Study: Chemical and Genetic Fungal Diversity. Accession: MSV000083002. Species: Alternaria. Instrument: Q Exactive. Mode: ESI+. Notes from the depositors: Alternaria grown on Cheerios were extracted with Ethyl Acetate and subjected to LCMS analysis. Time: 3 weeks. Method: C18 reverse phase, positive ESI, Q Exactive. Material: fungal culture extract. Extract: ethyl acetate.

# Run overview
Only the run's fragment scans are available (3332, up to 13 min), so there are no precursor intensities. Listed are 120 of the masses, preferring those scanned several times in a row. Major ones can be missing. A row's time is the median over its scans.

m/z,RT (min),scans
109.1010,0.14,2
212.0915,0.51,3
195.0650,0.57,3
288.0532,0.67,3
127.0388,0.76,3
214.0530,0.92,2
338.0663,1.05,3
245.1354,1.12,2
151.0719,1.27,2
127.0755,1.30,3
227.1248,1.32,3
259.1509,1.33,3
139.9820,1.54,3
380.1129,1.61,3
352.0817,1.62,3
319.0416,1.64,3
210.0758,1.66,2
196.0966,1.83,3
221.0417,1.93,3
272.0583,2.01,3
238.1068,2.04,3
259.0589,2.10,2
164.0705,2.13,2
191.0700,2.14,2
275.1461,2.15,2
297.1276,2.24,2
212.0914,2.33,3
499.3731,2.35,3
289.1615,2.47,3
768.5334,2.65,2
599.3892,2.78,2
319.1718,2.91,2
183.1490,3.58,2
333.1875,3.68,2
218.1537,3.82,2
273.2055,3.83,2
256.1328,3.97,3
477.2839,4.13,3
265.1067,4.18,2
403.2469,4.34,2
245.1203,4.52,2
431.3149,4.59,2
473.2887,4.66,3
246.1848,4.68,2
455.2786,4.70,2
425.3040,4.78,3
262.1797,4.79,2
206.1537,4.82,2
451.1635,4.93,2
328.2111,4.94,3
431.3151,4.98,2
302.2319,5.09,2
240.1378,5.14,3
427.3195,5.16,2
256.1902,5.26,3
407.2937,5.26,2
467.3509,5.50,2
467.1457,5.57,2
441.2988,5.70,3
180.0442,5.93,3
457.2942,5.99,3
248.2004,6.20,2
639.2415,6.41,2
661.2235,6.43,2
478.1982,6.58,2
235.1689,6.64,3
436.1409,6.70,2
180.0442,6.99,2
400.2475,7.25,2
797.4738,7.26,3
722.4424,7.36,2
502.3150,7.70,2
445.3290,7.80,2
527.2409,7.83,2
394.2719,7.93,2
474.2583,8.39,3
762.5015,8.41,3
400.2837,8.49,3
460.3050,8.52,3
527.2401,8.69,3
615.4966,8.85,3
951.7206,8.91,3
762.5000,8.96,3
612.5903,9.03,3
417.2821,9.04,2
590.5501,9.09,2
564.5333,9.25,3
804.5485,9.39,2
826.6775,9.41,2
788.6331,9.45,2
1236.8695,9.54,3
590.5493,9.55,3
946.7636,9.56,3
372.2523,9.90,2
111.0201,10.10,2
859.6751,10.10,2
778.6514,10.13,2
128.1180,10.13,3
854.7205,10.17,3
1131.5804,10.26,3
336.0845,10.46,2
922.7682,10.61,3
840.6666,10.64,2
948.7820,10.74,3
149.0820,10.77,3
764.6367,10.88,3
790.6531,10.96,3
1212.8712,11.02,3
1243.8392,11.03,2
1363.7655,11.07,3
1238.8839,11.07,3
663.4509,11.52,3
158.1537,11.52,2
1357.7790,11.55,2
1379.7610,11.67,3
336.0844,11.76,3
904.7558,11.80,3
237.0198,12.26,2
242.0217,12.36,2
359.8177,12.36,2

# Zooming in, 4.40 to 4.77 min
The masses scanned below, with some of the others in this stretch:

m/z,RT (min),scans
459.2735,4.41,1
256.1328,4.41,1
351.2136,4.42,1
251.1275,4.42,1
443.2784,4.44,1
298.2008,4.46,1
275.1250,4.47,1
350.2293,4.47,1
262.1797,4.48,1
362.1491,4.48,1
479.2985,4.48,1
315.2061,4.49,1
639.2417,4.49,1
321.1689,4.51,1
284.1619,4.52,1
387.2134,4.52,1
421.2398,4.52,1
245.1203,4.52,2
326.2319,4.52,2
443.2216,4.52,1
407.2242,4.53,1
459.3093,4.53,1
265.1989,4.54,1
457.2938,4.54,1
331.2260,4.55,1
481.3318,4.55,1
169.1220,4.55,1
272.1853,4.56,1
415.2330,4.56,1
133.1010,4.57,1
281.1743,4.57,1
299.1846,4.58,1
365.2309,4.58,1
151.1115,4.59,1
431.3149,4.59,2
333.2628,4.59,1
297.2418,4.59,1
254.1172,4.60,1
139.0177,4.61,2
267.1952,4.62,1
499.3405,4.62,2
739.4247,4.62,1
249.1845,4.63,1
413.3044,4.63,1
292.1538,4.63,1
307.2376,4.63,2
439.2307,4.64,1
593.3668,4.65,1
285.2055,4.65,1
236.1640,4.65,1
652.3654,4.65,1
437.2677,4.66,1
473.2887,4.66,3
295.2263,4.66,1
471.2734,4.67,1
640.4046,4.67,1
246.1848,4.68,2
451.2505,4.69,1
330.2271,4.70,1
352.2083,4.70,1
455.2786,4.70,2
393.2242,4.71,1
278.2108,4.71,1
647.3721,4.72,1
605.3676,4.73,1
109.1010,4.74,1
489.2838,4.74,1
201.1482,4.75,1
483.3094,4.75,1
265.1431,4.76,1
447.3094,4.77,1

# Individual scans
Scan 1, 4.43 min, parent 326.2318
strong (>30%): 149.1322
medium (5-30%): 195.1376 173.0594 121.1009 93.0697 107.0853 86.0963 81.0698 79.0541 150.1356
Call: Composition C18H32NO4+; not identified further. (p = 1.00).
Peaks: 195.1376: C12H19O2+; 173.0594: C11H9O2+; 149.1322: C11H17+; 121.1009: C9H13+; 107.0853: C8H11+; 93.0697: C7H9+; 86.0963: C5H12N+; 81.0698: C6H9+; 79.0541: C6H7+

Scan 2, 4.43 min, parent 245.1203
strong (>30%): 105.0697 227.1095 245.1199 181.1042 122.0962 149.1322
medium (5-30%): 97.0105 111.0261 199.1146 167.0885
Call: Best ion formula, uncertain: C12H21O3S+. (p = 0.78).
Peaks: 245.1199: C12H21O3S+ (precursor); 227.1095: C12H19O2S+ loss of H2O; 199.1146: C11H19OS+ loss of CH2O2; 181.1042: C11H17S+ loss of CH2O2 + H2O; 167.0885: C10H15S+ loss of C2H6O3; 149.1322: C11H17+ loss of CH4O3S; 111.0261: C6H7S+; 105.0697: C8H9+; 97.0105: C5H5S+

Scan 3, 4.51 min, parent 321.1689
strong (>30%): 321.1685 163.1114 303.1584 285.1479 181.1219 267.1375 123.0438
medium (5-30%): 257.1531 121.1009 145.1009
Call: Ion C18H25O5+, likely [M+H]+ of C18H24O5; structure open. (p = 0.97).
Ranked candidates for C18H24O5 [M+H]+: CC12CCC3C(CCC4(O)C(O)C(=O)C=CC34O)C1CCC2=O: 0.04; Tricycloalternarene L, CC(CCC(=O)O)C1=CCC2(C)OC3=C(CC12)C(=O)CCC3O: 0.03; Tricycloalternarene a, CC(CCC(=O)O)C1=CCC2(C)OC3=C(CC12)C(=O)C(O)CC3: 0.03; other: 0.90
Peaks: 321.1685: C18H25O5+ (precursor); 303.1584: C18H23O4+ loss of H2O; 285.1479: C18H21O3+ loss of 2 H2O; 267.1375: C18H19O2+ loss of 3 H2O; 257.1531: C17H21O2+ loss of CH2O2 + H2O; 181.1219: C11H17O2+; 163.1114: C11H15O+; 145.1009: C11H13+; 123.0438: C7H7O2+; 121.1009: C9H13+

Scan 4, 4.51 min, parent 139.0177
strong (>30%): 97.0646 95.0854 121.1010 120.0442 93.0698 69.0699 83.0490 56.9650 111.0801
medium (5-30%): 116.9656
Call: Reads as calcium adduct ion (CaC4H7N2O+). A better scan would help confirm this. (p = 0.77)

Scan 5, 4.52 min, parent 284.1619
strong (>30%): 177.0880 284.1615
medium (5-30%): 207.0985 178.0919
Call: Best ion formula, uncertain: C16H23NNaO2+. (p = 0.51).
Peaks: 284.1615: C16H23NNaO2+ (precursor); 177.0880: C9H14NaO2+

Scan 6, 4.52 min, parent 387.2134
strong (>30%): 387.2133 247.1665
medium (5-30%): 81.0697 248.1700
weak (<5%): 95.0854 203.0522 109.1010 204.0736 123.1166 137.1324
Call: Ion C21H32NaO5+, likely [M+Na]+ of C21H32O5; structure open. (p = 0.89).
Ranked candidates for C21H32O5 [M+Na]+: Talarolutin B, CC1CC(=O)C2=C(O1)OC1(C)CCC3C(C)(C)C(O)CC(O)C3(C)C1C2: 0.18; Tricycloalternarene E, CC(CO)CCCC(C)C1=CCC2(C)OC3=C(CC12O)C(=O)C(O)CC3: 0.04; Tricycloalternarene 6b, CC(CCC(O)C(C)(C)O)C1=CCC2(C)OC3=C(CC12)C(=O)C(O)CC3: 0.03; Tricycloalternarene 6a, CC(CCC(O)C(C)(C)O)C1=CCC2(C)OC3=C(CC12)C(=O)CCC3O: 0.03; other: 0.72
Peaks: 387.2133: C21H32NaO5+ (precursor); 247.1665: C14H24NaO2+; 137.1324: C10H17+; 123.1166: C9H15+; 109.1010: C8H13+; 95.0854: C7H11+; 81.0697: C6H9+

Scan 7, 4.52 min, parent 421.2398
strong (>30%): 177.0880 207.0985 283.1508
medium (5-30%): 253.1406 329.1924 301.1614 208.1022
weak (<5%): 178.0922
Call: [M+H]+ of C16H32N6O7, probably COCOCN(COC)c1nc(N(COC)COC)nc(N(COC)COC)n1. (p = 0.76). Class: Organonitrogen compounds.
Ranked candidates for C16H32N6O7 [M+H]+: COCOCN(COC)c1nc(N(COC)COC)nc(N(COC)COC)n1: 0.76; other: 0.24
Peaks: 329.1924: C13H25N6O4+ loss of C3H8O3; 301.1614: C11H21N6O4+; 207.0985: C8H11N6O+; 177.0880: C7H9N6+

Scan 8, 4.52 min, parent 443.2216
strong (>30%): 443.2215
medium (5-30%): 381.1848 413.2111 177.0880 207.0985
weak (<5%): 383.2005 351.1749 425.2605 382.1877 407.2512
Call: Elutes with scan 7, and together they fit one molecule, C16H32N6O7, as [M+H]+ there and [M+Na]+ here. Tentatively COCOCN(COC)c1nc(N(COC)COC)nc(N(COC)COC)n1 or a related isomer (C16H32N6O7, [M+Na]+). (p = 0.51).
Ranked candidates for C16H32N6O7 [M+Na]+: COCOCN(COC)c1nc(N(COC)COC)nc(N(COC)COC)n1: 0.20; COCN(COC)c1nc(N(COC)COC)nc(N(COC)COCCO)n1 (in silico): 0.04; other: 0.76
Peaks: 443.2215: C16H32N6NaO7+ (precursor); 413.2111: C15H30N6NaO6+ loss of CH2O; 383.2005: C14H28N6NaO5+ loss of C2H4O2; 381.1848: C14H26N6NaO5+ loss of C2H6O2; 351.1749: C13H24N6NaO4+ loss of C3H8O3

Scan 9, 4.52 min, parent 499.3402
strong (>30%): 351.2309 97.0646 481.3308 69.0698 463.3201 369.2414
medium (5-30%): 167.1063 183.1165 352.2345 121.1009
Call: Composition C31H47O5+; not identified further. (p = 1.00).
Peaks: 481.3308: C31H45O4+ loss of H2O; 463.3201: C31H43O3+ loss of 2 H2O; 369.2414: C24H33O3+; 351.2309: C24H31O2+; 183.1165: C14H15+; 167.1063: C10H15O2+; 121.1009: C9H13+; 97.0646: C6H9O+; 69.0698: C5H9+

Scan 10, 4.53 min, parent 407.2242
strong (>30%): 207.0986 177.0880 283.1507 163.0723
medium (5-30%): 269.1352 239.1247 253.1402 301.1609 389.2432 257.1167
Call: Ion C15H31N6O7+, likely [M+H]+ of C15H30N6O7; structure open. (p = 0.75).
Ranked candidates for C15H30N6O7 [M+H]+: COCOCN(COC)c1nc(N(CO)COC)nc(N(COC)COC)n1: 0.49; other: 0.51
Peaks: 301.1609: C11H21N6O4+; 207.0986: C8H11N6O+; 177.0880: C7H9N6+; 163.0723: C6H7N6+

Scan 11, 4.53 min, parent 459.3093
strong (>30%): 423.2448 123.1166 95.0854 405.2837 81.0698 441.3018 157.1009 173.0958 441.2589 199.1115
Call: Best ion formula, uncertain: C28H43O5+. (p = 0.61). Class: Steroids and steroid derivatives.
Peaks: 199.1115: C14H15O+; 173.0958: C12H13O+; 157.1009: C12H13+; 123.1166: C9H15+; 95.0854: C7H11+; 81.0698: C6H9+

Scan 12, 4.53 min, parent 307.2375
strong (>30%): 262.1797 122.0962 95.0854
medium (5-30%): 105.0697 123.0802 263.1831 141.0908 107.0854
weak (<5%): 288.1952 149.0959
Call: Best ion formula, uncertain: C18H31N2O2+. (p = 0.63).
Peaks: 262.1797: C16H24NO2+ loss of C2H7N; 149.0959: C10H13O+; 141.0908: C8H13O2+; 123.0802: C8H11O+; 122.0962: C8H12N+; 107.0854: C8H11+; 105.0697: C8H9+; 95.0854: C7H11+

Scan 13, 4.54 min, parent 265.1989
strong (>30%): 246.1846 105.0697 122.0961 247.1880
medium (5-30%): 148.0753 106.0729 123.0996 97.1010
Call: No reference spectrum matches. No confident formula. Fragments with one fitting formula: 105.0697 C8H9+, 97.1010 C7H13+.

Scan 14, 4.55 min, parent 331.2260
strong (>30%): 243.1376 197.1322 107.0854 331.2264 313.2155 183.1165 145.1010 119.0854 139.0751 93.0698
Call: Composition C21H31O3+; not identified further. (p = 1.00).
Peaks: 331.2264: C21H31O3+ (precursor); 313.2155: C21H29O2+ loss of H2O; 243.1376: C16H19O2+ loss of C5H12O; 197.1322: C15H17+; 183.1165: C14H15+; 145.1010: C11H13+; 139.0751: C8H11O2+; 119.0854: C9H11+; 107.0854: C8H11+; 93.0698: C7H9+

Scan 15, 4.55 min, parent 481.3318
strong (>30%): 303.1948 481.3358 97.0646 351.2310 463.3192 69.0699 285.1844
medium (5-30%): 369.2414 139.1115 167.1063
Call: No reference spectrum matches. Formula candidates: C31H45O4+, score 0.66. Assuming C31H45O4+: fragment formulas: 463.3192 C31H43O3+, 369.2414 C24H33O3+, 351.2310 C24H31O2+, 303.1948 C19H27O3+, 285.1844 C19H25O2+, 167.1063 C10H15O2+, 139.1115 C9H15O+, 97.0646 C6H9O+, 69.0699 C5H9+.

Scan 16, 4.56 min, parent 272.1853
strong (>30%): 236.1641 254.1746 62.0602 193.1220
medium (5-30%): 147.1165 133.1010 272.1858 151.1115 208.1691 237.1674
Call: A weak lead: NAE 12:2;O2, C14H25NO4, [M+H]+. (p = 0.52).
Peaks: 272.1858: C14H26NO4+ (precursor); 254.1746: C14H24NO3+ loss of H2O; 236.1641: C14H22NO2+ loss of 2 H2O; 208.1691: C13H22NO+ loss of CH2O2 + H2O; 193.1220: C12H17O2+; 151.1115: C10H15O+; 147.1165: C11H15+; 133.1010: C10H13+; 62.0602: C2H8NO+

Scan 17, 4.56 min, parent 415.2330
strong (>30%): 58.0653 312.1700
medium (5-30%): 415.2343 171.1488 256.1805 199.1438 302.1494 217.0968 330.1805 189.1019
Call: C22H30N4O4, seen as [M+H]+. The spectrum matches Tentoxin, CC(C)CC1NC(=O)C(C)N(C)C(=O)CNC(=O)C(=Cc2ccccc2)N(C)C1=O (MSI level 2). Regioisomers cannot be ruled out by MS2. (Organic acids and derivatives / Carboxylic acids and derivatives).
Peaks: 415.2343: C22H31N4O4+ (precursor); 330.1805: C18H24N3O3+ loss of C4H7NO; 312.1700: C18H22N3O2+; 302.1494: C16H20N3O3+; 256.1805: C16H22N3+; 217.0968: C12H13N2O2+; 199.1438: C10H19N2O2+; 189.1019: C11H13N2O+; 171.1488: C9H19N2O+; 58.0653: C3H8N+

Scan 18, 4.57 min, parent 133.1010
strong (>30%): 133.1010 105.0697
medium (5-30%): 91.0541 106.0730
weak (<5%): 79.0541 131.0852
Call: Composition C10H13+; not identified further. (p = 1.00).
Peaks: 133.1010: C10H13+ (precursor); 105.0697: C8H9+ loss of C2H4; 91.0541: C7H7+ loss of C3H6; 79.0541: C6H7+ loss of C4H6

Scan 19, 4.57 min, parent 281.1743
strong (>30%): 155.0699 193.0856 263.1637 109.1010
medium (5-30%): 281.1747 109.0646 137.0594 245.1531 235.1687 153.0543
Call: Composition C16H25O4+; not identified further. (p = 1.00).
Peaks: 281.1747: C16H25O4+ (precursor); 263.1637: C16H23O3+ loss of H2O; 245.1531: C16H21O2+ loss of 2 H2O; 235.1687: C15H23O2+ loss of CH2O2; 193.0856: C11H13O3+ loss of C5H12O; 155.0699: C8H11O3+; 153.0543: C8H9O3+; 137.0594: C8H9O2+; 109.1010: C8H13+; 109.0646: C7H9O+

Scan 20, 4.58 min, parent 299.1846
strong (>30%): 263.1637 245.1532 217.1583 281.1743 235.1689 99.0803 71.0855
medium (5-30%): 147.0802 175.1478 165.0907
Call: Composition C16H27O5+; not identified further. (p = 1.00).
Peaks: 281.1743: C16H25O4+ loss of H2O; 263.1637: C16H23O3+ loss of 2 H2O; 245.1532: C16H21O2+ loss of 3 H2O; 235.1689: C15H23O2+ loss of CH2O2 + H2O; 217.1583: C15H21O+; 175.1478: C13H19+; 165.0907: C10H13O2+; 147.0802: C10H11O+; 99.0803: C6H11O+; 71.0855: C5H11+

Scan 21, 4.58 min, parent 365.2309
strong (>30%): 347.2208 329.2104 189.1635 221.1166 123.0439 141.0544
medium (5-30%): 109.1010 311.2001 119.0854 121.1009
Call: Comes out with scan 6, and together they fit one molecule, C21H32O5, as [M+Na]+ there and [M+H]+ here. That would make the ion C21H33O5+.
Peaks: 347.2208: C21H31O4+ loss of H2O; 329.2104: C21H29O3+ loss of 2 H2O; 311.2001: C21H27O2+ loss of 3 H2O; 221.1166: C13H17O3+; 189.1635: C14H21+; 141.0544: C7H9O3+; 123.0439: C7H7O2+; 121.1009: C9H13+; 119.0854: C9H11+; 109.1010: C8H13+

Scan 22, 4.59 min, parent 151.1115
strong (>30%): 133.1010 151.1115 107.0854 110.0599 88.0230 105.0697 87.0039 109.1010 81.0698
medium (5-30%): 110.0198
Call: Composition C10H15O+; not identified further. (p = 1.00).
Peaks: 151.1115: C10H15O+ (precursor); 133.1010: C10H13+ loss of H2O; 109.1010: C8H13+ loss of C2H2O; 107.0854: C8H11+ loss of C2H4O; 105.0697: C8H9+ loss of C2H6O; 81.0698: C6H9+ loss of C4H6O

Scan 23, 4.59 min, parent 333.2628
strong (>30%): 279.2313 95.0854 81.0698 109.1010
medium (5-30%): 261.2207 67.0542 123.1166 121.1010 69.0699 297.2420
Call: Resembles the [M+H]+ spectrum of 13,14-dihydro Prostaglandin F1-alpha (CCCCCC(O)CCC1C(O)CC(O)C1CCCCCCC(=O)O, m/z 359.2792); the precursor differs by -C2H2. Formula C18H36O5, [M+H]+. Suggests C2H2 fewer. Treat the relationship as a lead only.
Peaks: 297.2420: C18H33O3+ loss of 2 H2O; 279.2313: C18H31O2+ loss of 3 H2O; 261.2207: C18H29O+; 123.1166: C9H15+; 121.1010: C9H13+; 109.1010: C8H13+; 95.0854: C7H11+; 81.0698: C6H9+; 69.0699: C5H9+; 67.0542: C5H7+

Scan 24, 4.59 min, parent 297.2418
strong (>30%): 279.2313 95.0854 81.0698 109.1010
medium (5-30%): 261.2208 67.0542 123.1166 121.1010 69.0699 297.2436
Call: Elutes with scan 23, and the two masses fit one molecule, C18H36O5, as [M+H]+ there and [M+H-2H2O]+ here. The ion is then C18H33O3+.
Peaks: 297.2436: C18H33O3+ (precursor); 279.2313: C18H31O2+ loss of H2O; 261.2208: C18H29O+ loss of 2 H2O; 123.1166: C9H15+; 121.1010: C9H13+; 109.1010: C8H13+; 95.0854: C7H11+; 81.0698: C6H9+; 69.0699: C5H9+; 67.0542: C5H7+

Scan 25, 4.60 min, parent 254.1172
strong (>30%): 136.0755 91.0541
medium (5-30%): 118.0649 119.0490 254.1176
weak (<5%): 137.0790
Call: Best ion formula, uncertain: C16H16NO2+. (p = 0.86).
Peaks: 254.1176: C16H16NO2+ (precursor); 136.0755: C8H10NO+; 119.0490: C8H7O+; 118.0649: C8H8N+; 91.0541: C7H7+

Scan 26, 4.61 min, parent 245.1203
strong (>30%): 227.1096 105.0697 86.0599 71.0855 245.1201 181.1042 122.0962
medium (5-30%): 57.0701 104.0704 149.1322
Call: Best ion formula, uncertain: C12H21O3S+. (p = 0.78).
Peaks: 245.1201: C12H21O3S+ (precursor); 227.1096: C12H19O2S+ loss of H2O; 181.1042: C11H17S+ loss of CH2O2 + H2O; 149.1322: C11H17+ loss of CH4O3S; 105.0697: C8H9+; 71.0855: C5H11+; 57.0701: C4H9+

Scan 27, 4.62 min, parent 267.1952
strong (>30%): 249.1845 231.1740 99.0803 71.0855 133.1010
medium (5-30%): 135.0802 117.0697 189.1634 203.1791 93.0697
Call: Level 3: related to FA 18:2;O, with -C2H6 (-30.0470 Da). Likely C16H26O3, observed as [M+H]+. The scaffold is a hypothesis.
Peaks: 249.1845: C16H25O2+ loss of H2O; 231.1740: C16H23O+ loss of 2 H2O; 203.1791: C15H23+ loss of CH2O2 + H2O; 135.0802: C9H11O+; 133.1010: C10H13+; 117.0697: C9H9+; 99.0803: C6H11O+; 93.0697: C7H9+

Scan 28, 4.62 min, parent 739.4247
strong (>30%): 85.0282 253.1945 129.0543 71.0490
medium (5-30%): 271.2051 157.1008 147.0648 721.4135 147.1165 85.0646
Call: Tentatively CC1OC(OC2C(OC3CCC4(C)C(=CCC5C4CCC4(C)C5CC5OC6(CCC(CO)CO6)C(C)C54)C3)OC(CO)C(O)C2O)C(O)C(O)C1O or a related isomer (C39H62O13, [M+H]+). (p = 0.52). Class: Steroids and steroid derivatives.
Peaks: 721.4135: C39H61O12+ loss of H2O; 271.2051: C19H27O+; 253.1945: C19H25+; 157.1008: C12H13+; 147.1165: C11H15+; 147.0648: C6H11O4+; 129.0543: C6H9O3+; 85.0646: C5H9O+; 85.0282: C4H5O2+; 71.0490: C4H7O+

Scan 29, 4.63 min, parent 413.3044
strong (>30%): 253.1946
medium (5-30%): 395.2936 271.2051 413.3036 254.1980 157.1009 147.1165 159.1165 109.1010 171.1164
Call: Level 3: related to the [M+H-H2O]+ ion of diosgenin, CC1CCC2(OC1)OC1CC3C4CC=C5CC(O)CCC5(C)C4CCC3(C)C1C2C, with +O (+15.9949 Da). Ion formula C27H41O3+. The formula is firmer than the structure.
Peaks: 413.3036: C27H41O3+ (precursor); 395.2936: C27H39O2+ loss of H2O; 271.2051: C19H27O+; 253.1946: C19H25+; 171.1164: C13H15+; 159.1165: C12H15+; 157.1009: C12H13+; 147.1165: C11H15+; 109.1010: C8H13+

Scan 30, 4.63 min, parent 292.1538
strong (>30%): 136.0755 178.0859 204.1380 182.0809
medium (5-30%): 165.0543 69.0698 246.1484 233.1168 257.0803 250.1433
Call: Ion C16H22NO4+, likely [M+H]+ of C16H21NO4; structure open. (p = 0.93). Class: Carboxylic acids and derivatives.
Ranked candidates for C16H21NO4 [M+H]+: Tyrosine, N-acetyl-O-(3-methyl-2-butenyl)-, CC(=O)NC(Cc1ccc(OCC=C(C)C)cc1)C(=O)O: 0.45; CCCCC=CC(=O)NC(Cc1ccc(O)cc1)C(=O)O (in silico): 0.05; other: 0.50
Peaks: 250.1433: C14H20NO3+ loss of C2H2O; 246.1484: C15H20NO2+ loss of CH2O2; 233.1168: C14H17O3+ loss of C2H5NO; 204.1380: C13H18NO+ loss of C3H4O3; 182.0809: C9H12NO3+; 178.0859: C10H12NO2+; 165.0543: C9H9O3+; 136.0755: C8H10NO+; 69.0698: C5H9+

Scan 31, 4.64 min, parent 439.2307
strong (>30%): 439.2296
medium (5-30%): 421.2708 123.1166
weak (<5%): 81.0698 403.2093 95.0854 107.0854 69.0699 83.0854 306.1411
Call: Best ion formula, uncertain: C21H36NaO8+. This ion alone may not settle the call. (p = 0.66).
Peaks: 439.2296: C21H36NaO8+ (precursor); 123.1166: C9H15+; 107.0854: C8H11+; 95.0854: C7H11+; 83.0854: C6H11+; 81.0698: C6H9+; 69.0699: C5H9+

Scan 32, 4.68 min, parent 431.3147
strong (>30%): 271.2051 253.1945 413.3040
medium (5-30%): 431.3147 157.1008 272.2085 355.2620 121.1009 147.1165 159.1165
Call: Composition C27H43O4+; not identified further. (p = 1.00). Class: Steroids and steroid derivatives.
Peaks: 431.3147: C27H43O4+ (precursor); 413.3040: C27H41O3+ loss of H2O; 355.2620: C24H35O2+ loss of C3H8O2; 271.2051: C19H27O+; 253.1945: C19H25+; 159.1165: C12H15+; 157.1008: C12H13+; 147.1165: C11H15+; 121.1009: C9H13+

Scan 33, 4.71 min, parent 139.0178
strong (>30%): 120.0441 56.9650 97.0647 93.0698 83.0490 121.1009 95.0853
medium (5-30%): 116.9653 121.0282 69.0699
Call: Reads as calcium adduct ion (CaC4H7N2O+). A better scan would help confirm this. (p = 0.77)

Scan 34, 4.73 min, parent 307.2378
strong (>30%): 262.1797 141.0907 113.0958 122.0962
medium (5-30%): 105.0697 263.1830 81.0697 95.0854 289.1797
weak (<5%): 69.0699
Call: Best ion formula, uncertain: C18H31N2O2+. (p = 0.63).
Peaks: 262.1797: C16H24NO2+ loss of C2H7N; 141.0907: C8H13O2+; 122.0962: C8H12N+; 113.0958: C7H13O+; 105.0697: C8H9+; 95.0854: C7H11+; 81.0697: C6H9+; 69.0699: C5H9+

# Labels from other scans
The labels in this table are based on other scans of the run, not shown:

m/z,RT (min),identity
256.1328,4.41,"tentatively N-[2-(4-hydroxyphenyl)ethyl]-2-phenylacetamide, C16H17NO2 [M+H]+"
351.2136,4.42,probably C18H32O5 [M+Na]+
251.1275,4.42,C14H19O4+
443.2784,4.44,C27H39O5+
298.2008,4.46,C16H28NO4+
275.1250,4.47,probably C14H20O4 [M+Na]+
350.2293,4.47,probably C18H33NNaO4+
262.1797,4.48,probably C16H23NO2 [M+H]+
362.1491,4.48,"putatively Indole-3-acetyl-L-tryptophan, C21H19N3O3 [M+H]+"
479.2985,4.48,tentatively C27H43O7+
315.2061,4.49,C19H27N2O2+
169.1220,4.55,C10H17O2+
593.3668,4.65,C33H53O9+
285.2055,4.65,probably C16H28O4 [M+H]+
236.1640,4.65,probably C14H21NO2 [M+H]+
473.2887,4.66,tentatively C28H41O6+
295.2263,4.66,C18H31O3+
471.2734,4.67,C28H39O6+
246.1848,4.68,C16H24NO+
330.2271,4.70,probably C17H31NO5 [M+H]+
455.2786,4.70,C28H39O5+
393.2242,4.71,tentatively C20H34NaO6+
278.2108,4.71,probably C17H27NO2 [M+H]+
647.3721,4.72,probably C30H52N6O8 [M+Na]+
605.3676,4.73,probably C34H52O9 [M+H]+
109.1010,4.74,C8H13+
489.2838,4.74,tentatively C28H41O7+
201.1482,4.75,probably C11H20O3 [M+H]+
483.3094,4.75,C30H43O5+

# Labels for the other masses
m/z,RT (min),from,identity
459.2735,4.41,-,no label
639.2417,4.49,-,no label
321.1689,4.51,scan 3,probably C18H24O5 [M+H]+
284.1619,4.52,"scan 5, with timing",probably [M+Na]+ of the molecule that gives 262.1797 (C16H23NO2)
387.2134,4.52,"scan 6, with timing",probably [M+Na]+ of the molecule that gives 365.2309 (C21H32O5)
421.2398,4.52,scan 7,"likely COCOCN(COC)c1nc(N(COC)COC)nc(N(COC)COC)n1, C16H32N6O7 [M+H]+, usually a lab contaminant"
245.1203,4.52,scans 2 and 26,tentatively C12H21O3S+
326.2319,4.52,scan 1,C18H32NO4+
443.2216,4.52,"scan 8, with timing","probably [M+Na]+ of the molecule that gives 421.2398 (likely COCOCN(COC)c1nc(N(COC)COC)nc(N(COC)COC)n1), usually a lab contaminant"
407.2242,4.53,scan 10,probably C15H30N6O7 [M+H]+
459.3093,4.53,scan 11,tentatively C28H43O5+
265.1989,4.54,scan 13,no label
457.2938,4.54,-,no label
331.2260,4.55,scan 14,C21H31O3+
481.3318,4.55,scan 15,no label
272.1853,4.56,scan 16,"tentatively NAE 12:2;O2, C14H25NO4 [M+H]+"
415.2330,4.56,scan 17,"putatively Tentoxin or an isomer, C22H30N4O4 [M+H]+"
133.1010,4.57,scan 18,C10H13+
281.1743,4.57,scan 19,C16H25O4+
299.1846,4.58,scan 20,C16H27O5+
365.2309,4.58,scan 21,probably C21H32O5 [M+H]+
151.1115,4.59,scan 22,C10H15O+
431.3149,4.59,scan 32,C27H43O4+
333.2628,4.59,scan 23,probably C18H36O5 [M+H]+
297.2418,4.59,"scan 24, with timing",probably [M+H-2H2O]+ of the molecule that gives 333.2628 (C18H36O5)
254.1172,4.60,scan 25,tentatively C16H16NO2+
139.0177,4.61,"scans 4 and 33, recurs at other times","probably a calcium adduct ion (perhaps background, or a peak's tail)"
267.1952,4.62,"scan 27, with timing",probably [M+H-H2O]+ of the molecule that gives 285.2055 (C16H28O4)
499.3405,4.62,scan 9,C31H47O5+
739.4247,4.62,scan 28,"tentatively CC1OC(OC2C(OC3CCC4(C)C(=CCC5C4CCC4(C)C5CC5OC6(CCC(CO)CO6)C(C)C54)C3)OC(CO)C(O)C2O)C(O)C(O)C1O or an isomer, C39H62O13 [M+H]+"
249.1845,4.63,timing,probably [M+H-2H2O]+ of the molecule that gives 285.2055 (C16H28O4)
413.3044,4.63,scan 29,C27H41O3+
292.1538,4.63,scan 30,probably C16H21NO4 [M+H]+
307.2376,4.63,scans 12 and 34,tentatively C18H31N2O2+
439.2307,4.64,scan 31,tentatively C21H36NaO8+
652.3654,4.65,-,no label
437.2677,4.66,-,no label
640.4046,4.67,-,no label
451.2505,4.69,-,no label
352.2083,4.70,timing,probably [M+Na]+ of the molecule that gives 330.2271 (C17H31NO5)
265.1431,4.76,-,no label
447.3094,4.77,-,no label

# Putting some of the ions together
- At 4.48 min, 2 masses probably come from one molecule, C16H23NO2: 262.1797 [M+H]+ and 284.1619 [M+Na]+.
- At 4.52 min, 2 masses probably come from one molecule, likely COCOCN(COC)c1nc(N(COC)COC)nc(N(COC)COC)n1 (C16H32N6O7), usually a lab contaminant: 421.2398 [M+H]+ and 443.2216 [M+Na]+.
- At 4.58 min, 2 masses probably come from one molecule, C21H32O5: 365.2309 [M+H]+ and 387.2134 [M+Na]+.
- At 4.59 min, 2 masses probably come from one molecule, C18H36O5: 333.2628 [M+H]+ and 297.2418 [M+H-2H2O]+.
- At 4.65 min, 3 masses probably come from one molecule, C16H28O4: 285.2055 [M+H]+, 267.1952 [M+H-H2O]+ and 249.1845 [M+H-2H2O]+.
- At 4.70 min, 2 masses probably come from one molecule, C17H31NO5: 330.2271 [M+H]+ and 352.2083 [M+Na]+.